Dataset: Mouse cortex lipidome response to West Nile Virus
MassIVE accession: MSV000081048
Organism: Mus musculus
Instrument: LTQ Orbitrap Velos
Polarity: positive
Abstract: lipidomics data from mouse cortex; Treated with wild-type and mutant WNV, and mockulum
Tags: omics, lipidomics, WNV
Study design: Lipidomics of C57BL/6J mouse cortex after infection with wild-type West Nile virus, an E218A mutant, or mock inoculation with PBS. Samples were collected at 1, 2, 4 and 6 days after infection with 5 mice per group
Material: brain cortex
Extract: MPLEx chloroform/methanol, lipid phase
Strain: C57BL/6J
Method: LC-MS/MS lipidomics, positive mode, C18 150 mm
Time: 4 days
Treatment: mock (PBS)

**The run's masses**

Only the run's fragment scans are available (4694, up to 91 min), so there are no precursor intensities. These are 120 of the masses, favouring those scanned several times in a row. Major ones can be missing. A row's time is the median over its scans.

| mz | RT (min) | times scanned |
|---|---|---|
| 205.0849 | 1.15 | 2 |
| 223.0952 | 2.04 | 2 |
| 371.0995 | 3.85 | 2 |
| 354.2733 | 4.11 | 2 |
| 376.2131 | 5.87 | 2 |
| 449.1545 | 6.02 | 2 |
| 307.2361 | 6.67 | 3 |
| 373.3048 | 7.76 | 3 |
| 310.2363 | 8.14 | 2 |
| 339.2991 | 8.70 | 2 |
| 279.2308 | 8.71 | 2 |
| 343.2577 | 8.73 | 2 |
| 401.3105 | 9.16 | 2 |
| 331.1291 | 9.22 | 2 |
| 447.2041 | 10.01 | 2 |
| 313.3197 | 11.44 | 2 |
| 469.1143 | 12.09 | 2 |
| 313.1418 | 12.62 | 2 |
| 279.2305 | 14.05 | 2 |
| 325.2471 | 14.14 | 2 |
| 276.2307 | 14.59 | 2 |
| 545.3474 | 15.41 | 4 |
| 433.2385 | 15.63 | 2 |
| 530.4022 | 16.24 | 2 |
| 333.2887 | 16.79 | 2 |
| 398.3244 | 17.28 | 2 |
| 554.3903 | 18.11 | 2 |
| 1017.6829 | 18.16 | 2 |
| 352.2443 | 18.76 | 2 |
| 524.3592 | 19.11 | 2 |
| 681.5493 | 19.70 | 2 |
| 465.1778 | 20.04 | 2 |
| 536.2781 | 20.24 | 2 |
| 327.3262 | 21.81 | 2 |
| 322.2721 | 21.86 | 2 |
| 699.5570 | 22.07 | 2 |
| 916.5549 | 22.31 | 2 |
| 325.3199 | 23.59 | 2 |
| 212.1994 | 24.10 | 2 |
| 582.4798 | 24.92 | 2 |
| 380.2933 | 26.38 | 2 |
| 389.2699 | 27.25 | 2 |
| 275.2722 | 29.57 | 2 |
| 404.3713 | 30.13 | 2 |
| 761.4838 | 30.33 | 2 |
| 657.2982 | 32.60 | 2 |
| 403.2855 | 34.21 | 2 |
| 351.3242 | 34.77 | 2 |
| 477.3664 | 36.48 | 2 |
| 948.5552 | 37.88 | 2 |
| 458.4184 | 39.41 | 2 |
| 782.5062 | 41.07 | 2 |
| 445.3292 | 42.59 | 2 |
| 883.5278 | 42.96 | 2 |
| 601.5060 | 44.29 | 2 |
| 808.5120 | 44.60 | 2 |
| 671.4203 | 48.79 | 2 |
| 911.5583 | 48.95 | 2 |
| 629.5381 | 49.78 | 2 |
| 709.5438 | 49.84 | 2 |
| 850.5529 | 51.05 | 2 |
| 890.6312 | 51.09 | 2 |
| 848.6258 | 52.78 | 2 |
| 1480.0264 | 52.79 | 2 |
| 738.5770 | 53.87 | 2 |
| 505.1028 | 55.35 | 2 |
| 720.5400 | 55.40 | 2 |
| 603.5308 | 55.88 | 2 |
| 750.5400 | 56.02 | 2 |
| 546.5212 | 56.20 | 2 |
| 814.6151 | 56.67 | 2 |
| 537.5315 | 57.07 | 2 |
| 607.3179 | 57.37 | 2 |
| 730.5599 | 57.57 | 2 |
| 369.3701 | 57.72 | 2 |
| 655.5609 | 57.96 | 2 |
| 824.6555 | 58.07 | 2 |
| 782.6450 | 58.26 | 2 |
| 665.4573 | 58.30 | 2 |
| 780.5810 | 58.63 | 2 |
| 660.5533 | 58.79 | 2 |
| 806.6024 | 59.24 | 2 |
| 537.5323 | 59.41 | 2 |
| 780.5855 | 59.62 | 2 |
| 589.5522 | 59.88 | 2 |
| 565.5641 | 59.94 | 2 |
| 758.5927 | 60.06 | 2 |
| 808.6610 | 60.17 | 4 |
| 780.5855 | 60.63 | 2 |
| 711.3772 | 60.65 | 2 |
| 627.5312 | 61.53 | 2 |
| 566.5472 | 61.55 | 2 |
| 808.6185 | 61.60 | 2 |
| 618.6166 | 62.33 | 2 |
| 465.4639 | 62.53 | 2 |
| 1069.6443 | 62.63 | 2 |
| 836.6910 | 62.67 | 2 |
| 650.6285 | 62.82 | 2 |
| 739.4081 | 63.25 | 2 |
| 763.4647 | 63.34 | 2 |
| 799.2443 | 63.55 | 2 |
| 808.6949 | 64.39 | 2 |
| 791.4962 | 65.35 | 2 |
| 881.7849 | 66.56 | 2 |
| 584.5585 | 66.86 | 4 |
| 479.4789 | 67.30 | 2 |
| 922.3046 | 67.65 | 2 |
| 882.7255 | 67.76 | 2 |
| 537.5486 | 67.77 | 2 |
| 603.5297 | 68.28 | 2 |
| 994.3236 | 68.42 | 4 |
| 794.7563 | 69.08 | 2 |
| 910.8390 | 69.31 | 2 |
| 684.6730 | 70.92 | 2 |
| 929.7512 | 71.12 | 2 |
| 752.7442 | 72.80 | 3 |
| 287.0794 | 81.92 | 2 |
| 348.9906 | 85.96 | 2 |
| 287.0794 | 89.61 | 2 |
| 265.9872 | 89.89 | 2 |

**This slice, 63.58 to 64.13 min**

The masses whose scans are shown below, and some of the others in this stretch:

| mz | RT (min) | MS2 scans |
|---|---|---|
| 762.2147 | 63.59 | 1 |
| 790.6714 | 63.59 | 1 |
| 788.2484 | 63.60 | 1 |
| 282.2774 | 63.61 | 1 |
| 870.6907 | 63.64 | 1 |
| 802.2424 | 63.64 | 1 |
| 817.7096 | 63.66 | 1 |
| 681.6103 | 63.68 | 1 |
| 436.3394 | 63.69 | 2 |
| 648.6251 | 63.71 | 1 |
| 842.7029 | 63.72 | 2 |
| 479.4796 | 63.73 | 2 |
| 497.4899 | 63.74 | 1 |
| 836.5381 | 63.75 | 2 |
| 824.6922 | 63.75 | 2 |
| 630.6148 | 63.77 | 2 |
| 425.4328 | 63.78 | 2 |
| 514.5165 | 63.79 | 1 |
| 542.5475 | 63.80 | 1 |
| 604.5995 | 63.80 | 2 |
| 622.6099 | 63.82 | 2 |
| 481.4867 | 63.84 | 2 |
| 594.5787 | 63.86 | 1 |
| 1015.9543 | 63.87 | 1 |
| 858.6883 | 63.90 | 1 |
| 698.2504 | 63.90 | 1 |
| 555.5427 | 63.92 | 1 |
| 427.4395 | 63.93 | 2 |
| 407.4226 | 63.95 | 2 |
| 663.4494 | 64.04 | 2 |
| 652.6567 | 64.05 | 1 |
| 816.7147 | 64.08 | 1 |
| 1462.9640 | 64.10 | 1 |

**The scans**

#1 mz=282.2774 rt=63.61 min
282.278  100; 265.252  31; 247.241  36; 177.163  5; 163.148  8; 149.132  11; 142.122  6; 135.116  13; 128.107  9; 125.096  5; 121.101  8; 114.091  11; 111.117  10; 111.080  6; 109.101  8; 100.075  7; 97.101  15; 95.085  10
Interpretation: A weak lead: FA 18:1 amide, C18H35NO, [M+H]+.
Annotated peaks:
- 282.278 C18H36NO+ precursor
- 265.252 C18H33O+ (NH3 lost)
- 247.241 C18H31+ (H2O + NH3 lost)
- 149.132 C11H17+
- 142.122 C8H16NO+ (C10H20 lost)
- 135.116 C10H15+
- 128.107 C7H14NO+ (C11H22 lost)
- 125.096 C8H13O+ (C10H23N lost)
- 121.101 C9H13+
- 114.091 C6H12NO+ (C12H24 lost)
- 111.117 C8H15+ (C10H21NO lost)
- 111.080 C7H11O+ (C11H25N lost)
- 109.101 C8H13+ (C10H23NO lost)
- 100.075 C5H10NO+ (C13H26 lost)
- 97.101 C7H13+ (C11H23NO lost)
- 95.085 C7H11+ (C11H25NO lost)

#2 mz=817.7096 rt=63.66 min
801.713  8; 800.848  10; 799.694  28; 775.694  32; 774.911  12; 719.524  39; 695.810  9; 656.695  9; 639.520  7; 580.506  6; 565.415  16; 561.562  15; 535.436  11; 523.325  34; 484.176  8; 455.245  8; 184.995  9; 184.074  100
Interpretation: Lipid: SM 42:0;O2 (C47H97N2O6P, [M+H]+). Only the total of carbons and double bonds is known.
Annotated peaks:
- 775.694 C46H96O6P+ (CH2N2 lost)
- 580.506 C32H71NO5P+
- 184.995 C2H6N2O6P+
- 184.074 C5H15NO4P+

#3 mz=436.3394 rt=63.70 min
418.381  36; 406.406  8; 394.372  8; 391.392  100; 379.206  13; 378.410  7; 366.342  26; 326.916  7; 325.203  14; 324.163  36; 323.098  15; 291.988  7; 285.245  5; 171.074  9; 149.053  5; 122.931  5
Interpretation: Tentative composition C26H46NO4+.

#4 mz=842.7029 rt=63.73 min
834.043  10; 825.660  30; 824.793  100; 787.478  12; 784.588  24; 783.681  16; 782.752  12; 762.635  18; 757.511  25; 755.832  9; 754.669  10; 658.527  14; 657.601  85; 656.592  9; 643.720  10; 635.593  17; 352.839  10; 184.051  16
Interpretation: Tentative composition C49H96NO9+. This ion alone may not settle the call.

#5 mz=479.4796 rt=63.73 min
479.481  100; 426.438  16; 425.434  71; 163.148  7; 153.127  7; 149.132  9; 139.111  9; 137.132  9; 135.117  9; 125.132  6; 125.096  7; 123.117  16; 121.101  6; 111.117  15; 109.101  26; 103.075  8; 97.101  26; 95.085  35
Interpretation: Tentative composition C32H63O2+.
Annotated peaks:
- 479.481 C32H63O2+ precursor
- 425.434 C28H57O2+ (C4H6 lost)
- 163.148 C12H19+
- 153.127 C10H17O+
- 149.132 C11H17+
- 139.111 C9H15O+
- 137.132 C10H17+
- 135.117 C10H15+
- 125.132 C9H17+
- 125.096 C8H13O+
- 123.117 C9H15+
- 121.101 C9H13+
- 111.117 C8H15+
- 109.101 C8H13+
- 103.075 C5H11O2+
- 97.101 C7H13+
- 95.085 C7H11+

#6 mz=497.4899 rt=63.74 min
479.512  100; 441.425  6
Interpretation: Tentative composition C32H65O3+. This scan alone may not settle the call. Some main peaks are unassigned, so the spectrum may be mixed.

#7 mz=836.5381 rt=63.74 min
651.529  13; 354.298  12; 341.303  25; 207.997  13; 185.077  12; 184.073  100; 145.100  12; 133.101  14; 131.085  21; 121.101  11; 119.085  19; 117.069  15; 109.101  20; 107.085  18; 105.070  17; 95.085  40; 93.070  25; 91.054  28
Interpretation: Ion C46H79NO10P+, likely [M+H]+ of C46H78NO10P; structure open. Likely class: Glycerophospholipids.
Annotated peaks:
- 354.298 C21H40NO3+
- 341.303 C21H41O3+
- 184.073 C5H15NO4P+
- 145.100 C11H13+
- 133.101 C10H13+
- 131.085 C10H11+
- 121.101 C9H13+
- 119.085 C9H11+
- 117.069 C9H9+
- 109.101 C8H13+
- 107.085 C8H11+
- 105.070 C8H9+
- 95.085 C7H11+
- 93.070 C7H9+
- 91.054 C7H7+

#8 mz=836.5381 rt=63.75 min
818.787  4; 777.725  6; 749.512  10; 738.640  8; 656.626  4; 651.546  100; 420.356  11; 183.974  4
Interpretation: The ion is C46H79NO10P+. This scan alone may not settle the call.
Annotated peaks:
- 651.546 C40H76O4P+ (C6H3NO6 lost)

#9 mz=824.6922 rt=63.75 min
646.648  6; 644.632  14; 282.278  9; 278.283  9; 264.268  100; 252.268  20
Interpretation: hexosylceramide; HexCer 18:1;O2/25:1; C49H93NO8; [M+H]+.
Annotated peaks:
- 646.648 C43H84NO2+ (C6H10O6 lost)
- 644.632 C43H82NO2+ (C6H12O6 lost)
- 282.278 C18H36NO+
- 278.283 C19H36N+
- 264.268 C18H34N+
- 252.268 C17H34N+

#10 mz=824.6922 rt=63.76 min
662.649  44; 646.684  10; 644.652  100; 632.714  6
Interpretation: The ion is C49H94NO8+. This scan alone may not settle the call.

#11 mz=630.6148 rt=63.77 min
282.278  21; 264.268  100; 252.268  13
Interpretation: A weak lead: Cer 42:2;O2, C42H81NO3, [M+H-H2O]+.
Annotated peaks:
- 282.278 C18H36NO+
- 264.268 C18H34N+
- 252.268 C17H34N+

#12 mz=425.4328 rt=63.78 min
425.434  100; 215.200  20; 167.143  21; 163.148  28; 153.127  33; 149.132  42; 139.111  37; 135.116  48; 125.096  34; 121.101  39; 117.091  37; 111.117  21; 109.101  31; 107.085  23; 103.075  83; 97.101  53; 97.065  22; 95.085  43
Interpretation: The ion is C28H57O2+.
Annotated peaks:
- 425.434 C28H57O2+ precursor
- 215.200 C13H27O2+
- 167.143 C11H19O+
- 163.148 C12H19+
- 153.127 C10H17O+
- 149.132 C11H17+
- 139.111 C9H15O+
- 135.116 C10H15+
- 125.096 C8H13O+
- 121.101 C9H13+
- 117.091 C6H13O2+
- 111.117 C8H15+
- 109.101 C8H13+
- 107.085 C8H11+
- 103.075 C5H11O2+
- 97.101 C7H13+
- 97.065 C6H9O+
- 95.085 C7H11+

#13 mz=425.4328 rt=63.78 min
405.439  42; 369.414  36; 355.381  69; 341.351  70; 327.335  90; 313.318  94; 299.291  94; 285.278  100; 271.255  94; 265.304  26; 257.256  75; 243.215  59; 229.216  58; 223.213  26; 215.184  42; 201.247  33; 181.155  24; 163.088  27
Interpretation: The ion is C28H57O2+. Some main peaks are unassigned, so the spectrum may be mixed.

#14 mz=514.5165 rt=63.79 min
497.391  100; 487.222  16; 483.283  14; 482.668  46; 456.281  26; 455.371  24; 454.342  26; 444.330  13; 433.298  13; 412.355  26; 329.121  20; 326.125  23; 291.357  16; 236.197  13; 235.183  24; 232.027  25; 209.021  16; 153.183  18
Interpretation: Tentative composition C32H68NO3+. This scan alone may not settle the call. Some main peaks are unassigned, so the spectrum may be mixed.

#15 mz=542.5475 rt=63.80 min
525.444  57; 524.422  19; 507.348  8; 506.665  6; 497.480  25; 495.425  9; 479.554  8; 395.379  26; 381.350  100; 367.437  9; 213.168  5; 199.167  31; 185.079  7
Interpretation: Tentative composition C34H72NO3+. This scan alone may not settle the call. Some main peaks are unassigned, so the spectrum may be mixed.

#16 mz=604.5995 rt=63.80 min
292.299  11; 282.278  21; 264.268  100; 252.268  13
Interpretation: Cer 18:1;O2/22:0, C40H79NO3, [M+H-H2O]+; ceramide by its class-specific fragments.
Annotated peaks:
- 292.299 C20H38N+
- 282.278 C18H36NO+
- 264.268 C18H34N+
- 252.268 C17H34N+

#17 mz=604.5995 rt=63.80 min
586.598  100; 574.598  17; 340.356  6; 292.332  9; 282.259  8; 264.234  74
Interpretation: The ion is C40H78NO2+. This scan alone may not settle the call. Some main peaks are unassigned, so the spectrum may be mixed.

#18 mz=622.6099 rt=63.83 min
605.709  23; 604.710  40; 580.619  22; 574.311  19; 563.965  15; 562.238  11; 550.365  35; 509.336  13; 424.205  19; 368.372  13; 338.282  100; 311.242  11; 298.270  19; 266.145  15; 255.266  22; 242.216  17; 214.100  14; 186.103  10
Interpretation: Tentative composition C40H80NO3+.

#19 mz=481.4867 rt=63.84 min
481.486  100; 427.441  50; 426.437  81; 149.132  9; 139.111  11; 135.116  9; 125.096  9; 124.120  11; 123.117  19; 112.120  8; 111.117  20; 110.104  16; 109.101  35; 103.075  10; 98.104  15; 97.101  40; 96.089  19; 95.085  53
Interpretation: Low-mass fragments fit 149.132 C11H17+, 139.111 C9H15O+, 135.116 C10H15+, 125.096 C8H13O+, 123.117 C9H15+, 111.117 C8H15+, 109.101 C8H13+, 103.075 C5H11O2+, 97.101 C7H13+, 95.085 C7H11+.

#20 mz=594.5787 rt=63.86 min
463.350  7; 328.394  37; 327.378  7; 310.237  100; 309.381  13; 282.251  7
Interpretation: Tentative composition C38H76NO3+.

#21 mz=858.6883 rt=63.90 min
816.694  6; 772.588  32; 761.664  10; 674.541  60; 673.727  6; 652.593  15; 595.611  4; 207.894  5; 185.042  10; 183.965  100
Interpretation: Tentative composition C49H97NO8P+. This scan alone may not settle the call.

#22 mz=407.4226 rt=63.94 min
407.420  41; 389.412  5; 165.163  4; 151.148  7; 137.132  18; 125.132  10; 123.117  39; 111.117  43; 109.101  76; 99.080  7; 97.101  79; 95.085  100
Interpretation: Ion C28H55O+, likely [M+H]+ of C28H54O; structure open.
Annotated peaks:
- 407.420 C28H55O+ precursor
- 389.412 C28H53+ (H2O lost)
- 165.163 C12H21+
- 151.148 C11H19+
- 137.132 C10H17+
- 125.132 C9H17+
- 123.117 C9H15+
- 111.117 C8H15+
- 109.101 C8H13+
- 99.080 C6H11O+
- 97.101 C7H13+
- 95.085 C7H11+

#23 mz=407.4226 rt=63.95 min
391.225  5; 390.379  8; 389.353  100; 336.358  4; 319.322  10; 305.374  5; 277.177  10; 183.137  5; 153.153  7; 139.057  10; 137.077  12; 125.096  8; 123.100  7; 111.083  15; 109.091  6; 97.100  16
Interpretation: The ion is C28H55O+. This scan alone may not settle the call. Some main peaks are unassigned, so the spectrum may be mixed.

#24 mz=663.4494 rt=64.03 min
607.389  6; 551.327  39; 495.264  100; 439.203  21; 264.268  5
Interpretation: C42H63O4P, seen as [M+H]+. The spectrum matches Tris(2,4-di-tert-butylphenyl)phosphate, CC(C)(C)c1ccc(OP(=O)(Oc2ccc(C(C)(C)C)cc2C(C)(C)C)Oc2ccc(C(C)(C)C)cc2C(C)(C)C)c(C(C)(C)C)c1 (MSI level 2).
Annotated peaks:
- 607.389 C38H56O4P+ (C4H8 lost)
- 551.327 C34H48O4P+ (C8H16 lost)
- 495.264 C30H40O4P+ (C12H24 lost)
- 439.203 C26H32O4P+

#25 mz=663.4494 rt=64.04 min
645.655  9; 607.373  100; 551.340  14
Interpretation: The ion is C42H64O4P+. This scan alone may not settle the call. Some main peaks are unassigned, so the spectrum may be mixed.

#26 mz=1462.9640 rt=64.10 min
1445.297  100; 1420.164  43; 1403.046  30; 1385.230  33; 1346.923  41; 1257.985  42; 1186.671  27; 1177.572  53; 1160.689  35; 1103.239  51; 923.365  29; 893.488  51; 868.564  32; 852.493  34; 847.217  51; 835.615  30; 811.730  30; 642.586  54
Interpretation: Tentative composition C81H142NO17P2+. This scan alone may not settle the call. Some main peaks are unassigned, so the spectrum may be mixed.

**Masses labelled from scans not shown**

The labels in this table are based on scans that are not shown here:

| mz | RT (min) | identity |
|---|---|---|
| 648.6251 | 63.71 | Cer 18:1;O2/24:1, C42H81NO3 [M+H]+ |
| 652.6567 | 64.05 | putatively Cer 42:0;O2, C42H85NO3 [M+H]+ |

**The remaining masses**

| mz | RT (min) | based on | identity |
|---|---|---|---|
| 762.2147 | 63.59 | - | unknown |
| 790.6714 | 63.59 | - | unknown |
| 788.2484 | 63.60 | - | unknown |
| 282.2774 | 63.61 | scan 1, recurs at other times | tentatively FA 18:1 amide, C18H35NO [M+H]+, usually a lab contaminant (perhaps background, or a peak's tail) |
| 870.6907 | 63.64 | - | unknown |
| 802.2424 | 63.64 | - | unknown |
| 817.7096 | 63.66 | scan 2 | SM 42:0;O2, C47H97N2O6P [M+H]+ |
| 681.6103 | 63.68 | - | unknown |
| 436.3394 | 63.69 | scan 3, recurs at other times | tentatively C26H46NO4+ (perhaps background, or a peak's tail) |
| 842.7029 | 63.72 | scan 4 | tentatively C49H96NO9+ |
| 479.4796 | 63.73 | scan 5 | tentatively C32H63O2+ |
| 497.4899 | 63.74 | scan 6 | tentatively C32H65O3+ (the spectrum may be mixed) |
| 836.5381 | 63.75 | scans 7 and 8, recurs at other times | probably C46H78NO10P [M+H]+ (perhaps background, or a peak's tail) |
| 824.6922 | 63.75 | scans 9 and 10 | HexCer 18:1;O2/25:1, C49H93NO8 [M+H]+ |
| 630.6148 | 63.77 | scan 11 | tentatively Cer 42:2;O2, C42H81NO3 [M+H-H2O]+ |
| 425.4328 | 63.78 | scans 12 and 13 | C28H57O2+ |
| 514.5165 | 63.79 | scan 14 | tentatively C32H68NO3+ (the spectrum may be mixed) |
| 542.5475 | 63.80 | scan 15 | tentatively C34H72NO3+ (the spectrum may be mixed) |
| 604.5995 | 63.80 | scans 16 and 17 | Cer 18:1;O2/22:0, C40H79NO3 [M+H-H2O]+ |
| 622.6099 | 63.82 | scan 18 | tentatively C40H80NO3+ |
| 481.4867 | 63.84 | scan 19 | unknown |
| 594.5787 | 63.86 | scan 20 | tentatively C38H76NO3+ |
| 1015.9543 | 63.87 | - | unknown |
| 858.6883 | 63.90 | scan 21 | tentatively C49H97NO8P+ |
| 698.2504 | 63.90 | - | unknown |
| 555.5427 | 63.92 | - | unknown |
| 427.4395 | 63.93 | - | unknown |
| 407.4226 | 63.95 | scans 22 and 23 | probably C28H54O [M+H]+ |
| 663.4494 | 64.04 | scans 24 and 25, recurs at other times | putatively Tris(2,4-di-tert-butylphenyl)phosphate, C42H63O4P [M+H]+, usually a lab contaminant (perhaps background, or a peak's tail) |
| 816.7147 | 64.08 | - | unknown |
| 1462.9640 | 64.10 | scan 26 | tentatively C81H142NO17P2+ (the spectrum may be mixed) |